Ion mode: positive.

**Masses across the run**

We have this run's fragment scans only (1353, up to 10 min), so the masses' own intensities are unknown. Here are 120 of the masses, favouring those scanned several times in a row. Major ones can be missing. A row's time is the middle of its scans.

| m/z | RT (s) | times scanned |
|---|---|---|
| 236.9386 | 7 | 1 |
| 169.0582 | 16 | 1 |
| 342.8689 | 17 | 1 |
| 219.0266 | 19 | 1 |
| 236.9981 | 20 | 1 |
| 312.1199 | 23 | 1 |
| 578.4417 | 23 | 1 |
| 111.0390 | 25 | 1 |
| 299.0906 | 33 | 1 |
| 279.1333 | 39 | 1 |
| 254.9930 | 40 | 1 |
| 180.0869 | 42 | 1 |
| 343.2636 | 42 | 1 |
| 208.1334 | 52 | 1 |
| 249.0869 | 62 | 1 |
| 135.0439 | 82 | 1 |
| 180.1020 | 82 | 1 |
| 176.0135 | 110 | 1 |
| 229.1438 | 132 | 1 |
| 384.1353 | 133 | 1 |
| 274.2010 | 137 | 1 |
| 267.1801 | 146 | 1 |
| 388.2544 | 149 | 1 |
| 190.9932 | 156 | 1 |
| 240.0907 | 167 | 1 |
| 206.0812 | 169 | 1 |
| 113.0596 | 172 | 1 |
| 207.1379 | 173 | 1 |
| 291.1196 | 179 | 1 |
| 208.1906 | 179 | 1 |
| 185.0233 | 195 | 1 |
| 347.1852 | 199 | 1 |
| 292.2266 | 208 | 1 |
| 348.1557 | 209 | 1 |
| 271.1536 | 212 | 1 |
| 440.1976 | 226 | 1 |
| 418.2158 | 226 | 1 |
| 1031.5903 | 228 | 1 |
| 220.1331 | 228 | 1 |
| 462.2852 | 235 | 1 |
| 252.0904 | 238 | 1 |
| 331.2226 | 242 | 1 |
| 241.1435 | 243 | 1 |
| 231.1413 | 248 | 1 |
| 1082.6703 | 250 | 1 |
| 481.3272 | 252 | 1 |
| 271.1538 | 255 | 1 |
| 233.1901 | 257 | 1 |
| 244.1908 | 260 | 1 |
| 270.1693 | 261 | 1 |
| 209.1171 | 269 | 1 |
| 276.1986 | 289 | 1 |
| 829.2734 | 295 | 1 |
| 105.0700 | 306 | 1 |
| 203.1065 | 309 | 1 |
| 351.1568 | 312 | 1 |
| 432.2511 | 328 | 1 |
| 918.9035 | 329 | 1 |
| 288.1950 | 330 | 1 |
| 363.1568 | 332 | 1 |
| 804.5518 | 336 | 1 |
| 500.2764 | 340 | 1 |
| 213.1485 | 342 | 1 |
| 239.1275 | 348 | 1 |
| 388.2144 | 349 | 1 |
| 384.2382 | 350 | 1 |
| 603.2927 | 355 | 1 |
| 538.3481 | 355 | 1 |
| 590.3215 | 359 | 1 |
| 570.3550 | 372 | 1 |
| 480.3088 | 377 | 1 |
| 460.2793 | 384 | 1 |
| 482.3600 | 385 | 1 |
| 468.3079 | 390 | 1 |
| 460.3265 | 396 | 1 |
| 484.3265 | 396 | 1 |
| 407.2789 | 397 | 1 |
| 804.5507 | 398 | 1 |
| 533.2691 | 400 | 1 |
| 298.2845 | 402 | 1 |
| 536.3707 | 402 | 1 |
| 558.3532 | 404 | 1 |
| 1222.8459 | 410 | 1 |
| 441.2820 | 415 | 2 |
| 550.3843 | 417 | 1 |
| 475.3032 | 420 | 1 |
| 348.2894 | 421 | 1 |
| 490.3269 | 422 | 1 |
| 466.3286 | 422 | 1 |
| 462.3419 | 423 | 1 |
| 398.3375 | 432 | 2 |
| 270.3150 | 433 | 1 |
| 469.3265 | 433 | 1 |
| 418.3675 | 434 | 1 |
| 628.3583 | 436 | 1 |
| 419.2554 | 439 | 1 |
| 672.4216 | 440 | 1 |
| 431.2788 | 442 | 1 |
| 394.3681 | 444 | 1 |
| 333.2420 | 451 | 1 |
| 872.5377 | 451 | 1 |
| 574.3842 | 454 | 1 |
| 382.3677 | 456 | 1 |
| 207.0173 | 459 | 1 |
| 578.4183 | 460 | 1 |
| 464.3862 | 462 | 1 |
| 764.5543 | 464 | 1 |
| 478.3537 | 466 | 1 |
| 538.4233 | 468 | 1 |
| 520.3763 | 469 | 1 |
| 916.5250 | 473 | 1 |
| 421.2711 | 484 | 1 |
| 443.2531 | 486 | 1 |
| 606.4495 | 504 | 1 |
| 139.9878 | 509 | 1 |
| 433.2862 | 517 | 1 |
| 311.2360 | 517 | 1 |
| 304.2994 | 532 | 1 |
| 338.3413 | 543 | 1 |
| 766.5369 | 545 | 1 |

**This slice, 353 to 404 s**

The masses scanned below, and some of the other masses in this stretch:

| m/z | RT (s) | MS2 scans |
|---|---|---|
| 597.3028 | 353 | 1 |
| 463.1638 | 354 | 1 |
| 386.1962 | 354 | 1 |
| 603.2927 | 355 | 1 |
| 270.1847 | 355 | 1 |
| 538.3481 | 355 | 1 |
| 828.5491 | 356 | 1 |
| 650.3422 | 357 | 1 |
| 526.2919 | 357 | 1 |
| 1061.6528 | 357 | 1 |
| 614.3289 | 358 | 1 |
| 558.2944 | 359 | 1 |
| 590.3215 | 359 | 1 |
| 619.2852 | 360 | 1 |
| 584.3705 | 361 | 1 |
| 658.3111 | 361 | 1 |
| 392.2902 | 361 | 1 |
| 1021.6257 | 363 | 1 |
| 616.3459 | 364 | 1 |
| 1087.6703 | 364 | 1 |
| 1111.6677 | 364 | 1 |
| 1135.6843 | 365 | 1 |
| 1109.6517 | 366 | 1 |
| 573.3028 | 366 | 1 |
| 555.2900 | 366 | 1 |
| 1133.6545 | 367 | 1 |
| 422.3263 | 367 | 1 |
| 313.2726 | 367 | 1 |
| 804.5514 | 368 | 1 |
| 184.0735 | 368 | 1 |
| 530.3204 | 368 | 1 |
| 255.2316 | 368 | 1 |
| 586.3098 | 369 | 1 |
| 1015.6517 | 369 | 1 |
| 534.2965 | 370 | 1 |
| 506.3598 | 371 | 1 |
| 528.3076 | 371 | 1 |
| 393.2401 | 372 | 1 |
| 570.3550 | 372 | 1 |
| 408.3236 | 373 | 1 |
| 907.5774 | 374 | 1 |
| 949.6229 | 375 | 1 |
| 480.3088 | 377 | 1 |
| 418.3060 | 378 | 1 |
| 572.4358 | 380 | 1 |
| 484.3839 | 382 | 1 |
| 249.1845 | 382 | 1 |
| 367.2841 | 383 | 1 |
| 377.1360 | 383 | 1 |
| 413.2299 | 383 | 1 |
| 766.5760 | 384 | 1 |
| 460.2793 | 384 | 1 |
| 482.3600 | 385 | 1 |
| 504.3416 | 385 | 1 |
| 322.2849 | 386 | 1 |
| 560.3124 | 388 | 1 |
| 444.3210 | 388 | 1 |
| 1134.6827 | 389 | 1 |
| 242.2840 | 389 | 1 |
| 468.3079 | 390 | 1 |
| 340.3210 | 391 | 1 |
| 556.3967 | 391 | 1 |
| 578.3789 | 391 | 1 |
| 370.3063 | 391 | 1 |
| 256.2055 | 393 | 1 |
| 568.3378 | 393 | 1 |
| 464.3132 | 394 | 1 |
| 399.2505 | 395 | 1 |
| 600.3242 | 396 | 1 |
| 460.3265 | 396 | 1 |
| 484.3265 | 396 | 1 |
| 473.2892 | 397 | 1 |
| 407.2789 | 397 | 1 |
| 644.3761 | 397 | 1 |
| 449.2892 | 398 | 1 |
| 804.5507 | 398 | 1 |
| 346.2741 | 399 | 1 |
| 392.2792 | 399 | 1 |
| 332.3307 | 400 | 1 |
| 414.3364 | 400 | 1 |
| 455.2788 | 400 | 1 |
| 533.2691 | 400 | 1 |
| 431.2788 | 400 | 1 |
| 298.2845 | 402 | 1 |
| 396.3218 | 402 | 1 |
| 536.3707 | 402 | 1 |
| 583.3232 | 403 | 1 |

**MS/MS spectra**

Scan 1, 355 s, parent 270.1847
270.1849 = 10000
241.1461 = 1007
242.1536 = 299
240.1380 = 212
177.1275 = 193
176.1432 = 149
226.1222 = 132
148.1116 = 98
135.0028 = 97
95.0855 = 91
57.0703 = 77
Best ion formula, uncertain: C18H24NO+.
Peaks:
57.0703 C4H9+
95.0855 C7H11+
148.1116 C10H14N+
176.1432 C12H18N+ (C6H6O lost)
177.1275 C12H17O+ (C6H7N lost)
226.1222 C15H16NO+ (C3H8 lost)
240.1380 C16H18NO+ (C2H6 lost)
241.1461 C16H19NO+•
242.1536 C16H20NO+ (C2H4 lost)
270.1849 C18H24NO+ precursor

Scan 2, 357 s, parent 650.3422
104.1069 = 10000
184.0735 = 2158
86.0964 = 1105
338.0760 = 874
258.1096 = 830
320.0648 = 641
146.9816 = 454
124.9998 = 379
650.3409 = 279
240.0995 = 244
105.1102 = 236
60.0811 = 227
Low-mass fragments fit 104.1069 C5H14NO+, 86.0964 C5H12N+. Often a marker: 104.1069 (choline); isomers are possible. Ranked ion formulas (unconfirmed): C32H54NNaO9P+, score 0.15. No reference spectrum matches.

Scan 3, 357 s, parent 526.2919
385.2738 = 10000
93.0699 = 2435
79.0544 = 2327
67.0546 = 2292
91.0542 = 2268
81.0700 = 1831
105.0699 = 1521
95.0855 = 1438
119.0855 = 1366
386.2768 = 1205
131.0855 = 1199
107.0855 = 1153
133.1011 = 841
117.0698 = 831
Fragments are those of a lysophosphatidylethanolamine. Mass fits LPE 22:6, C27H44NO7P, as [M+H]+.
Peaks:
67.0546 C5H7+
79.0544 C6H7+
81.0700 C6H9+
91.0542 C7H7+
93.0699 C7H9+
95.0855 C7H11+
105.0699 C8H9+
107.0855 C8H11+
117.0698 C9H9+
119.0855 C9H11+
131.0855 C10H11+
133.1011 C10H13+
385.2738 C25H37O3+

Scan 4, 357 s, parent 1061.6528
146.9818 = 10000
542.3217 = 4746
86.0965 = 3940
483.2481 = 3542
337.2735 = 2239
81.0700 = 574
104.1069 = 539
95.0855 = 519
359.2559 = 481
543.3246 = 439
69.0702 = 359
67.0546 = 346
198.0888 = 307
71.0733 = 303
The ion is C52H100N2NaO14P2+. Class: Glycerophospholipids.
Peaks:
81.0700 C6H9+
86.0965 C5H12N+
95.0855 C7H11+
104.1069 C5H14NO+
146.9818 C2H5NaO4P+
359.2559 C21H36NaO3+

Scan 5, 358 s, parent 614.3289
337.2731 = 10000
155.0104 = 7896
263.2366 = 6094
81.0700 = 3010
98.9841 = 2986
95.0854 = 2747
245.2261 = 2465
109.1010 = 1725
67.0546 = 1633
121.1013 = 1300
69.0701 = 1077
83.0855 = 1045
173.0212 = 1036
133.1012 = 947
Tentatively the lipid LPI 18:2 (C27H49O12P, [M+NH4]+).
Peaks:
67.0546 C5H7+
69.0701 C5H9+
81.0700 C6H9+
83.0855 C6H11+
95.0854 C7H11+
98.9841 H4O4P+
109.1010 C8H13+
121.1013 C9H13+
133.1012 C10H13+
155.0104 C3H8O5P+
173.0212 C3H10O6P+
245.2261 C18H29+
263.2366 C18H31O+
337.2731 C21H37O3+

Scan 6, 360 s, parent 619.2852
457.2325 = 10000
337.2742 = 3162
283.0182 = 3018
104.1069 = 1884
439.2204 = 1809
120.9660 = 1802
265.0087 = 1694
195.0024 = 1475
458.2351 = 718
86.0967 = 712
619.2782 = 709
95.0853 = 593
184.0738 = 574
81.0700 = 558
Appears at about the same time as scan 5, and the two masses fit one molecule, C27H49O12P, as [M+NH4]+ there and [M+Na]+ here. That would make the ion C27H49NaO12P+.
Peaks:
81.0700 C6H9+
95.0853 C7H11+
195.0024 C3H9NaO6P+
265.0087 C6H11NaO8P+
283.0182 C6H13NaO9P+
337.2742 C21H37O3+
439.2204 C21H37NaO6P+
457.2325 C21H39NaO7P+
619.2782 C27H49NaO12P+ precursor

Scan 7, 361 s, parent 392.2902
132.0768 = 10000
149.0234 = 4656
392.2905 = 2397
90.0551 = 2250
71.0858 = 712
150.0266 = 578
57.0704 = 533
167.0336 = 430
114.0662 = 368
Best ion formula, uncertain: C22H38N3O3+. Class: Carboxylic acids and derivatives.
Peaks:
57.0704 C4H9+
71.0858 C5H11+
90.0551 C3H8NO2+
132.0768 C4H10N3O2+
149.0234 C8H5O3+
392.2905 C22H38N3O3+ precursor

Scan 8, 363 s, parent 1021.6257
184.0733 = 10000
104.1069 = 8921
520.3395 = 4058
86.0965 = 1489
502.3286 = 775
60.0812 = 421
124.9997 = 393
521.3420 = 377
Low-mass fragments fit 104.1069 C5H14NO+, 86.0965 C5H12N+. Often a marker: 104.1069 (choline); isomers are possible. Formula: undetermined. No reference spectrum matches.

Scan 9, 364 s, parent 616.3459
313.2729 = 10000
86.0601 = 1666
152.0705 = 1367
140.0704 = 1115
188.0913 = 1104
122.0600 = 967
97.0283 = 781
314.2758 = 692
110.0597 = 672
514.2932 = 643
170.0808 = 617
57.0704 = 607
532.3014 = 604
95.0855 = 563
Ion C27H55NO12P+, likely [M+H]+ of C27H54NO12P; structure open. Class: Glycerophospholipids.
Peaks:
57.0704 C4H9+
86.0601 C4H8NO+
95.0855 C7H11+
97.0283 C5H5O2+
110.0597 C6H8NO+
122.0600 C7H8NO+
140.0704 C7H10NO2+
152.0705 C8H10NO2+
170.0808 C8H12NO3+
188.0913 C8H14NO4+
313.2729 C19H37O3+
514.2932 C26H45NO7P+

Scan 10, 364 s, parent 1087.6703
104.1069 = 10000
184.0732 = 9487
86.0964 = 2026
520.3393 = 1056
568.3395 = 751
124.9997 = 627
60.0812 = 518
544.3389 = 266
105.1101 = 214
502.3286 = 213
Best ion formula, uncertain: C56H101N2O14P2+.
Peaks:
60.0812 C3H10N+
86.0964 C5H12N+
104.1069 C5H14NO+
124.9997 C2H6O4P+
184.0732 C5H15NO4P+

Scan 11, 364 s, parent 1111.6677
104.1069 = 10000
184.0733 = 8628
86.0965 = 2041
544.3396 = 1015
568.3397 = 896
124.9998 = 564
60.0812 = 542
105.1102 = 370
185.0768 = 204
Tentatively the lipid LPC 21:5 (C29H50NO7P, [2M+H]+). This ion alone may not settle the call.
Peaks:
60.0812 C3H10N+
86.0965 C5H12N+
104.1069 C5H14NO+
124.9998 C2H6O4P+
184.0733 C5H15NO4P+

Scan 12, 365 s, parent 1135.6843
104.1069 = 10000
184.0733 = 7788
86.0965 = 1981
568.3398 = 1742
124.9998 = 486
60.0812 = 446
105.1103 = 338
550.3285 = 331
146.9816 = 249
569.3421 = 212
Low-mass fragments fit 104.1069 C5H14NO+, 86.0965 C5H12N+. Often a marker: 104.1069 (choline); isomers are possible. Formula: undetermined. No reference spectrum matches.

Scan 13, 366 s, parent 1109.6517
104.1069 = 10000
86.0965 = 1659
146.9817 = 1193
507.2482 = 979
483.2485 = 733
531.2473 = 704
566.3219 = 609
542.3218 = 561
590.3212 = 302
Best ion formula, uncertain: C56H100N2NaO14P2+.
Peaks:
86.0965 C5H12N+
104.1069 C5H14NO+
146.9817 C2H5NaO4P+

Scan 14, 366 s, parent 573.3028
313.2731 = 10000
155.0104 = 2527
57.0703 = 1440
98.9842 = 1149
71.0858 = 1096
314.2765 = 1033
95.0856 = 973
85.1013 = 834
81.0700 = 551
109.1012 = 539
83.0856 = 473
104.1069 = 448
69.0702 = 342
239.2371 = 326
Likely the lipid LPI 16:0 (C25H49O12P, [M+H]+).
Peaks:
57.0703 C4H9+
71.0858 C5H11+
81.0700 C6H9+
83.0856 C6H11+
85.1013 C6H13+
95.0856 C7H11+
98.9842 H4O4P+
109.1012 C8H13+
155.0104 C3H8O5P+
313.2731 C19H37O3+

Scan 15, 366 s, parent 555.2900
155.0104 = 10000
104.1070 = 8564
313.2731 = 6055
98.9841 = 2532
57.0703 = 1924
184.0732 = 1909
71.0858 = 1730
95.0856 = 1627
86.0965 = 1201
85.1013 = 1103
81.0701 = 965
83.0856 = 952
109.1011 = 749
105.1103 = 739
Low-mass fragments fit 109.1011 C8H13+, 104.1070 C5H14NO+, 95.0856 C7H11+, 86.0965 C5H12N+, 85.1013 C6H13+, 83.0856 C6H11+, 81.0701 C6H9+, 71.0858 C5H11+, 57.0703 C4H9+. Often a marker: 104.1070 (choline); isomers are possible. Formula: undetermined. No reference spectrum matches.

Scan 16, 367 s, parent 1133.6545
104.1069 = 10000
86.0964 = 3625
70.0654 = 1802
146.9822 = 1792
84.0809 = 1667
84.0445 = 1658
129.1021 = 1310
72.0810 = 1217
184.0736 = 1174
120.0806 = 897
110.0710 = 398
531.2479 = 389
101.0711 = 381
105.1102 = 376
Tentatively the lipid LPC 21:5 (C29H50NO7P, [2M+Na]+). This ion alone may not settle the call.
Peaks:
70.0654 C4H8N+
72.0810 C4H10N+
84.0445 C4H6NO+
84.0809 C5H10N+
86.0964 C5H12N+
104.1069 C5H14NO+
120.0806 C8H10N+
129.1021 C6H13N2O+
146.9822 C2H5NaO4P+

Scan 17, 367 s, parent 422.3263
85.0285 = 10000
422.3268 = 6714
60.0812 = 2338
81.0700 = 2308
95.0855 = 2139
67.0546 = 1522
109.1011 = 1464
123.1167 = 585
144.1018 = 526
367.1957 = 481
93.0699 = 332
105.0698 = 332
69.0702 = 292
The ion is C25H44NO4+. Class: Fatty Acyls.
Peaks:
60.0812 C3H10N+
67.0546 C5H7+
81.0700 C6H9+
85.0285 C4H5O2+
95.0855 C7H11+
109.1011 C8H13+
123.1167 C9H15+
144.1018 C7H14NO2+
422.3268 C25H44NO4+ precursor

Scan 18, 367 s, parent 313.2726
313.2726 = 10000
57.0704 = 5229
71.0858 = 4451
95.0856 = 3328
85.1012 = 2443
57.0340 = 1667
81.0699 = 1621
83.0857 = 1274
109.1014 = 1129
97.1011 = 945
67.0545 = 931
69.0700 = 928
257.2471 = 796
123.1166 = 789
The ion is C19H37O3+. Class: Glycerolipids.
Peaks:
57.0340 C3H5O+
57.0704 C4H9+
67.0545 C5H7+
69.0700 C5H9+
71.0858 C5H11+
81.0699 C6H9+
83.0857 C6H11+
85.1012 C6H13+
95.0856 C7H11+
97.1011 C7H13+
109.1014 C8H13+
123.1166 C9H15+
257.2471 C16H33O2+ (C3H4O lost)
313.2726 C19H37O3+ precursor

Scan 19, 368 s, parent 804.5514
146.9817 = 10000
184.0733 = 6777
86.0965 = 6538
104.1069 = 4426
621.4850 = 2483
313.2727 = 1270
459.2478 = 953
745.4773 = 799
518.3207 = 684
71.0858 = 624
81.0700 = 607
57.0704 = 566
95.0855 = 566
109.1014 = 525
Ion C44H80NNaO8P+, likely [M+Na]+ of C44H80NO8P; structure open. Class: Glycerophospholipids.
Peaks:
57.0704 C4H9+
71.0858 C5H11+
81.0700 C6H9+
86.0965 C5H12N+
95.0855 C7H11+
104.1069 C5H14NO+
109.1014 C8H13+
146.9817 C2H5NaO4P+
313.2727 C19H37O3+
459.2478 C21H41NaO7P+
518.3207 C24H50NNaO7P+
745.4773 C41H71NaO8P+ (C3H9N lost)

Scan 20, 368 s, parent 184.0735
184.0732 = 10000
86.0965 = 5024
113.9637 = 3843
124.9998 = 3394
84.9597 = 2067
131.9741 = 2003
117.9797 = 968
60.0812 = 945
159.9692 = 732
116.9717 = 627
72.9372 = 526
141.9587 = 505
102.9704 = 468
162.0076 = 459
[M]+ of C5H15NO4P, probably Phosphocholine, C[N+](C)(C)CCOP(=O)([O-])O.

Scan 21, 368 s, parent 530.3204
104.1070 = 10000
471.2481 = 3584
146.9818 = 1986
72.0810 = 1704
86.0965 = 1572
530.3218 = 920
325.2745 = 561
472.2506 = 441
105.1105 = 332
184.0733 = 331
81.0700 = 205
Tentatively the lipid LPC 17:1 (C25H50NO7P, [M+Na]+).
Peaks:
72.0810 C4H10N+
86.0965 C5H12N+
104.1070 C5H14NO+
146.9818 C2H5NaO4P+
325.2745 C20H37O3+
471.2481 C22H41NaO7P+ (C3H9N lost)
530.3218 C25H50NNaO7P+ precursor

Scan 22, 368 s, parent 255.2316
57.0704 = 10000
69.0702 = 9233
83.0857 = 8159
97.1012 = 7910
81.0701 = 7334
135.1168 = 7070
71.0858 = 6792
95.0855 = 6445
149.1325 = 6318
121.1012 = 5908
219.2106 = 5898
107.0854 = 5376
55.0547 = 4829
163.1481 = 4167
The ion is C16H31O2+. Class: Fatty Acyls.
Peaks:
55.0547 C4H7+
57.0704 C4H9+
69.0702 C5H9+
71.0858 C5H11+
81.0701 C6H9+
83.0857 C6H11+
95.0855 C7H11+
97.1012 C7H13+
107.0854 C8H11+
121.1012 C9H13+
135.1168 C10H15+
219.2106 C16H27+ (2 H2O lost)

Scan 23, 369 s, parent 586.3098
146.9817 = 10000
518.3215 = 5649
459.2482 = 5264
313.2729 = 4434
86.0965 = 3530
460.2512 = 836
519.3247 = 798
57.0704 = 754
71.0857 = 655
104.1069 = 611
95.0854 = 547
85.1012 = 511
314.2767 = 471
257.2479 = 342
Low-mass fragments fit 104.1069 C5H14NO+, 95.0854 C7H11+, 86.0965 C5H12N+, 85.1012 C6H13+, 71.0857 C5H11+, 57.0704 C4H9+. Often a marker: 86.0965 (leucine or isoleucine immonium); isomers are possible. Formula: undetermined. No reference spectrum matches.

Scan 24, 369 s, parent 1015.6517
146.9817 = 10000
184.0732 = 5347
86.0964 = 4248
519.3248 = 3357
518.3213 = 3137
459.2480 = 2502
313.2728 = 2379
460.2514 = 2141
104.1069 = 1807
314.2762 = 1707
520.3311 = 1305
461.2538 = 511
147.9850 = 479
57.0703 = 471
Low-mass fragments fit 104.1069 C5H14NO+, 86.0964 C5H12N+. Often a marker: 104.1069 (choline); isomers are possible. Formula: undetermined. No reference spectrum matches.

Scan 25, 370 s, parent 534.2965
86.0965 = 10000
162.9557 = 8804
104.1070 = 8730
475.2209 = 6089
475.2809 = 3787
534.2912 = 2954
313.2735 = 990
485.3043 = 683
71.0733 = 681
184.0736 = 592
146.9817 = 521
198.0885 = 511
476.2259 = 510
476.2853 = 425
Tentatively the lipid LPC 16:0 (C24H50NO7P, [M+K]+).
Peaks:
86.0965 C5H12N+
104.1070 C5H14NO+
162.9557 C2H5KO4P+
313.2735 C19H37O3+
475.2209 C21H41KO7P+ (C3H9N lost)
534.2912 C24H50KNO7P+ precursor

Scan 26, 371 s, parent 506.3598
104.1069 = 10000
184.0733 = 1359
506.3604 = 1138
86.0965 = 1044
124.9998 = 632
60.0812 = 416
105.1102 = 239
Likely the lipid LPC O-18:2 (C26H52NO6P, [M+H]+).
Peaks:
60.0812 C3H10N+
86.0965 C5H12N+
104.1069 C5H14NO+
124.9998 C2H6O4P+
184.0733 C5H15NO4P+
506.3604 C26H53NO6P+ precursor

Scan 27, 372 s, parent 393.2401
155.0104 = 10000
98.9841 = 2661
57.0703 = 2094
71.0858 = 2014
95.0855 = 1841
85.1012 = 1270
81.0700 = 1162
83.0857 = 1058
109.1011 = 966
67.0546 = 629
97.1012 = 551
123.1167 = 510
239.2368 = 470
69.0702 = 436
The ion is C19H38O6P+. Class: Glycerophospholipids.
Peaks:
57.0703 C4H9+
67.0546 C5H7+
69.0702 C5H9+
71.0858 C5H11+
81.0700 C6H9+
83.0857 C6H11+
85.1012 C6H13+
95.0855 C7H11+
97.1012 C7H13+
98.9841 H4O4P+
109.1011 C8H13+
123.1167 C9H15+
155.0104 C3H8O5P+
239.2368 C16H31O+

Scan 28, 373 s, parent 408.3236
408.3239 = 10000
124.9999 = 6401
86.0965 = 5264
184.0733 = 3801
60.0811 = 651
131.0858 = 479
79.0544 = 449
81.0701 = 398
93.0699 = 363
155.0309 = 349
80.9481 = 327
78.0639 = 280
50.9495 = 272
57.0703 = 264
The ion is C21H47NO4P+. Class: Organonitrogen compounds.
Peaks:
57.0703 C4H9+
60.0811 C3H10N+
79.0544 C6H7+
81.0701 C6H9+
86.0965 C5H12N+
93.0699 C7H9+
124.9999 C2H6O4P+
131.0858 C10H11+
184.0733 C5H15NO4P+
408.3239 C21H47NO4P+ precursor

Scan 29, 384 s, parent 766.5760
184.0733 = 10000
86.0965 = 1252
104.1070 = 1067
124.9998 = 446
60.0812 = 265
ether phosphatidylcholine; PC O-36:5; C44H80NO7P; [M+H]+.
Peaks:
86.0965 C5H12N+
104.1070 C5H14NO+
124.9998 C2H6O4P+
184.0733 C5H15NO4P+

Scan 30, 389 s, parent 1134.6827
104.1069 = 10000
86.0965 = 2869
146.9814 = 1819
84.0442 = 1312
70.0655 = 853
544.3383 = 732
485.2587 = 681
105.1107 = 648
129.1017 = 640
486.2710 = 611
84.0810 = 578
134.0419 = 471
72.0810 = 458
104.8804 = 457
Low-mass fragments fit 104.1069 C5H14NO+, 86.0965 C5H12N+, 84.0810 C5H10N+, 84.0442 C4H6NO+, 70.0655 C4H8N+. Often a marker: 104.1069 (choline), 86.0965 (leucine or isoleucine immonium); isomers are possible. Formula: undetermined. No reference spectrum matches.

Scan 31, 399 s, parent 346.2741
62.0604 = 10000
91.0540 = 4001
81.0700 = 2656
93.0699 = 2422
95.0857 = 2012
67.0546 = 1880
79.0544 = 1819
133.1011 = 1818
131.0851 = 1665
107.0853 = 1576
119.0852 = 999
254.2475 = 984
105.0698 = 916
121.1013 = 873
[M+H]+ of NAE 20:5, C22H35NO2 (rule-based lipid annotation).
Peaks:
62.0604 C2H8NO+
67.0546 C5H7+
79.0544 C6H7+
81.0700 C6H9+
91.0540 C7H7+
93.0699 C7H9+
95.0857 C7H11+
105.0698 C8H9+
107.0853 C8H11+
119.0852 C9H11+
121.1013 C9H13+
131.0851 C10H11+
133.1011 C10H13+
254.2475 C16H32NO+ (C6H4O lost)

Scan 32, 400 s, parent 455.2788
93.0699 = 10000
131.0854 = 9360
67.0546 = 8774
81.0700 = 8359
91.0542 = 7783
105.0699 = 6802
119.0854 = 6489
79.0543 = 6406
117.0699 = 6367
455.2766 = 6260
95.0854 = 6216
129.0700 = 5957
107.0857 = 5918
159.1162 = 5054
The ion is C28H39O5+.
Peaks:
67.0546 C5H7+
79.0543 C6H7+
81.0700 C6H9+
91.0542 C7H7+
93.0699 C7H9+
95.0854 C7H11+
105.0699 C8H9+
107.0857 C8H11+
117.0699 C9H9+
119.0854 C9H11+
129.0700 C10H9+
131.0854 C10H11+
159.1162 C12H15+
455.2766 C28H39O5+ precursor

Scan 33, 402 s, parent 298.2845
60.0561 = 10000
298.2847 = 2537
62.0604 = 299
Ion C17H36N3O+, likely [M+H]+ of C17H35N3O; structure open. Class: Organonitrogen compounds.
Chance of each structure for C17H35N3O [M+H]+:
N-(diaminomethylidene)hexadecanamide, CCCCCCCCCCCCCCCC(=O)N=C(N)N 0.14
something else 0.86

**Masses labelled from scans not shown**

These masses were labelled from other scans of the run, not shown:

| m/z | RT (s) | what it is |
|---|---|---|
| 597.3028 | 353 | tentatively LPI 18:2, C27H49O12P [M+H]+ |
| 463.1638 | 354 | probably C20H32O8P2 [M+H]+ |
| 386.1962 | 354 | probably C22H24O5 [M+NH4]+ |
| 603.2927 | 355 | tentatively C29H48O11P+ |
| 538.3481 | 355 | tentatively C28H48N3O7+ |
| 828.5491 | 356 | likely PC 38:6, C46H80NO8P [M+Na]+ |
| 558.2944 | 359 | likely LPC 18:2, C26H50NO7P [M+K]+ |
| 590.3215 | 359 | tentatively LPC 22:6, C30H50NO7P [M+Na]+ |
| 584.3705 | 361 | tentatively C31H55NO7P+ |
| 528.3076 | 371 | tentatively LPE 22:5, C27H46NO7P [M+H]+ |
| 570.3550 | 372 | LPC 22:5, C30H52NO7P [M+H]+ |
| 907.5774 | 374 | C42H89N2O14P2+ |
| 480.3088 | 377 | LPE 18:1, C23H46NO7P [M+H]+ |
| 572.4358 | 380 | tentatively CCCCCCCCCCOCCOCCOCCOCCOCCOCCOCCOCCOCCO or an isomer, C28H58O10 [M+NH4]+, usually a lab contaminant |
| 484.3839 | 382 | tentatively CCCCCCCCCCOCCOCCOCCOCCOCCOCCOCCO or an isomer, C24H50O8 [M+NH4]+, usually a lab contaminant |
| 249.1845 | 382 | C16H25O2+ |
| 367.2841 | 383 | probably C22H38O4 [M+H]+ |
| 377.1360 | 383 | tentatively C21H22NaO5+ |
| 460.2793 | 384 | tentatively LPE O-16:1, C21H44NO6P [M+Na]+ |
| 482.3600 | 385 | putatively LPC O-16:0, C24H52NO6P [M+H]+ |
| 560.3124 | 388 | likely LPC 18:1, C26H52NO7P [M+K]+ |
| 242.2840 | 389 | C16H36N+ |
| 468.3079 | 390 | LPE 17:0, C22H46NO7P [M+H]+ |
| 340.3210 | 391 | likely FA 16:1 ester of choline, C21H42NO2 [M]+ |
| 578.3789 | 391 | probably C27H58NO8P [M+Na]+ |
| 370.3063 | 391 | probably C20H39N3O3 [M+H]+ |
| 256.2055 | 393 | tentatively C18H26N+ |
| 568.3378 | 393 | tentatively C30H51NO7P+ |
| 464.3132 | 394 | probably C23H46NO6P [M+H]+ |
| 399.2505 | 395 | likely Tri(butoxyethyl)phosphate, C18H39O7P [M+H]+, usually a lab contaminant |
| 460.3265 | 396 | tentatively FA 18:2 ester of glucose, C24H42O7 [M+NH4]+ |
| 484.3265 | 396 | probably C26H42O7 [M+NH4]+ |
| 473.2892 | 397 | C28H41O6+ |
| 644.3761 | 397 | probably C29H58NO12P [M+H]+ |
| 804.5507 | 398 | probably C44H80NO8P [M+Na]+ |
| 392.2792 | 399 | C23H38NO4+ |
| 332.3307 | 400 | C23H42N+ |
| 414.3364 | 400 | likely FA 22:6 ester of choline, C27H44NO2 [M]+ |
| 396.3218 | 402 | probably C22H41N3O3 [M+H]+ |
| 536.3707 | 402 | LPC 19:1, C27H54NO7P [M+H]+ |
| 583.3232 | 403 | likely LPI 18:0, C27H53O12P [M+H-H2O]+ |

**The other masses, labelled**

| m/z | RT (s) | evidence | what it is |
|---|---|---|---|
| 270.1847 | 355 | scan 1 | tentatively C18H24NO+ |
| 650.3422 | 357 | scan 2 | unknown |
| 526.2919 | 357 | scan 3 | LPE 22:6, C27H44NO7P [M+H]+ |
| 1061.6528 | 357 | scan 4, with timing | probably [2M+Na]+ of the molecule that gives 558.2944 (likely LPC 18:2) |
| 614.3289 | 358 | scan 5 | tentatively LPI 18:2, C27H49O12P [M+NH4]+ |
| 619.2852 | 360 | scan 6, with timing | probably [M+Na]+ of the molecule that gives 614.3289 (tentatively LPI 18:2) |
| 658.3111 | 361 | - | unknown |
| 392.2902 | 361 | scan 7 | tentatively C22H38N3O3+ |
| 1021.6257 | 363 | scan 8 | unknown |
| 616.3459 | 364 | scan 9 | probably C27H54NO12P [M+H]+ |
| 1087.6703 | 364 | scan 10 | tentatively C56H101N2O14P2+ |
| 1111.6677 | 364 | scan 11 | tentatively LPC 21:5, C29H50NO7P [2M+H]+ |
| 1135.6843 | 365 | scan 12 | unknown |
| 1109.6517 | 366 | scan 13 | tentatively C56H100N2NaO14P2+ |
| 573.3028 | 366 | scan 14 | likely LPI 16:0, C25H49O12P [M+H]+ |
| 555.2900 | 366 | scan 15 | unknown |
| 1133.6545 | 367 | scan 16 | tentatively LPC 21:5, C29H50NO7P [2M+Na]+ |
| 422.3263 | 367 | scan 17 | C25H44NO4+ |
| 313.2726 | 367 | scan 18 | C19H37O3+ |
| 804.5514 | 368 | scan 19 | probably C44H80NO8P [M+Na]+ |
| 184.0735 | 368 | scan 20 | likely Phosphocholine, C5H15NO4P [M]+ |
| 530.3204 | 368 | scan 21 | tentatively LPC 17:1, C25H50NO7P [M+Na]+, often an added standard |
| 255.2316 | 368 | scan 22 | C16H31O2+ |
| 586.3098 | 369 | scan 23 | unknown |
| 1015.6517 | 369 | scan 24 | unknown |
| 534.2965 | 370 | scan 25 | tentatively LPC 16:0, C24H50NO7P [M+K]+ |
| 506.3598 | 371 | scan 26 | likely LPC O-18:2, C26H52NO6P [M+H]+ |
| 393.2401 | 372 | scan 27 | C19H38O6P+ |
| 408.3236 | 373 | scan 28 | C21H47NO4P+ |
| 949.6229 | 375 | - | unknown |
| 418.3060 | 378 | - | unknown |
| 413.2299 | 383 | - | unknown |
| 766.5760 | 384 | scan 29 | PC O-36:5, C44H80NO7P [M+H]+ |
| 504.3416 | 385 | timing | probably [M+Na]+ of the molecule that gives 482.3600 (putatively LPC O-16:0) |
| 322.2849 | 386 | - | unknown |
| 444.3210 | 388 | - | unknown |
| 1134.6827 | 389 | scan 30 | unknown |
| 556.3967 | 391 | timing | probably [M+H]+ of the molecule that gives 578.3789 (C27H58NO8P) |
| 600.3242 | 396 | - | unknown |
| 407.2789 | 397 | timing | probably [M+H-2H2O]+ of the molecule that gives 460.3265 (tentatively FA 18:2 ester of glucose) |
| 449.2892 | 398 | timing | probably [M+H-H2O]+ of the molecule that gives 484.3265 (C26H42O7) |
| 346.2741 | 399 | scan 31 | NAE 20:5, C22H35NO2 [M+H]+ |
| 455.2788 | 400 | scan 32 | C28H39O5+ |
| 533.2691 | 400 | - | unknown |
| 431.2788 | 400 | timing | probably [M+H-2H2O]+ of the molecule that gives 484.3265 (C26H42O7) |
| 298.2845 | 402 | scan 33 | probably C17H35N3O [M+H]+ |

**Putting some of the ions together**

- At 358 s, 2 masses probably come from one molecule, tentatively LPI 18:2 (C27H49O12P): 614.3289 [M+NH4]+ and 619.2852 [M+Na]+.
- At 359 s, 2 masses probably come from one molecule, likely LPC 18:2 (C26H50NO7P): 558.2944 [M+K]+ and 1061.6528 [2M+Na]+.
- At 385 s, 2 masses probably come from one molecule, putatively LPC O-16:0 (C24H52NO6P): 482.3600 [M+H]+ and 504.3416 [M+Na]+.
- At 391 s, 2 masses probably come from one molecule, C27H58NO8P: 578.3789 [M+Na]+ and 556.3967 [M+H]+.
- At 396 s, 2 masses probably come from one molecule, tentatively FA 18:2 ester of glucose (C24H42O7): 460.3265 [M+NH4]+ and 407.2789 [M+H-2H2O]+.
- At 396 s, 3 masses probably come from one molecule, C26H42O7: 484.3265 [M+NH4]+, 449.2892 [M+H-H2O]+ and 431.2788 [M+H-2H2O]+.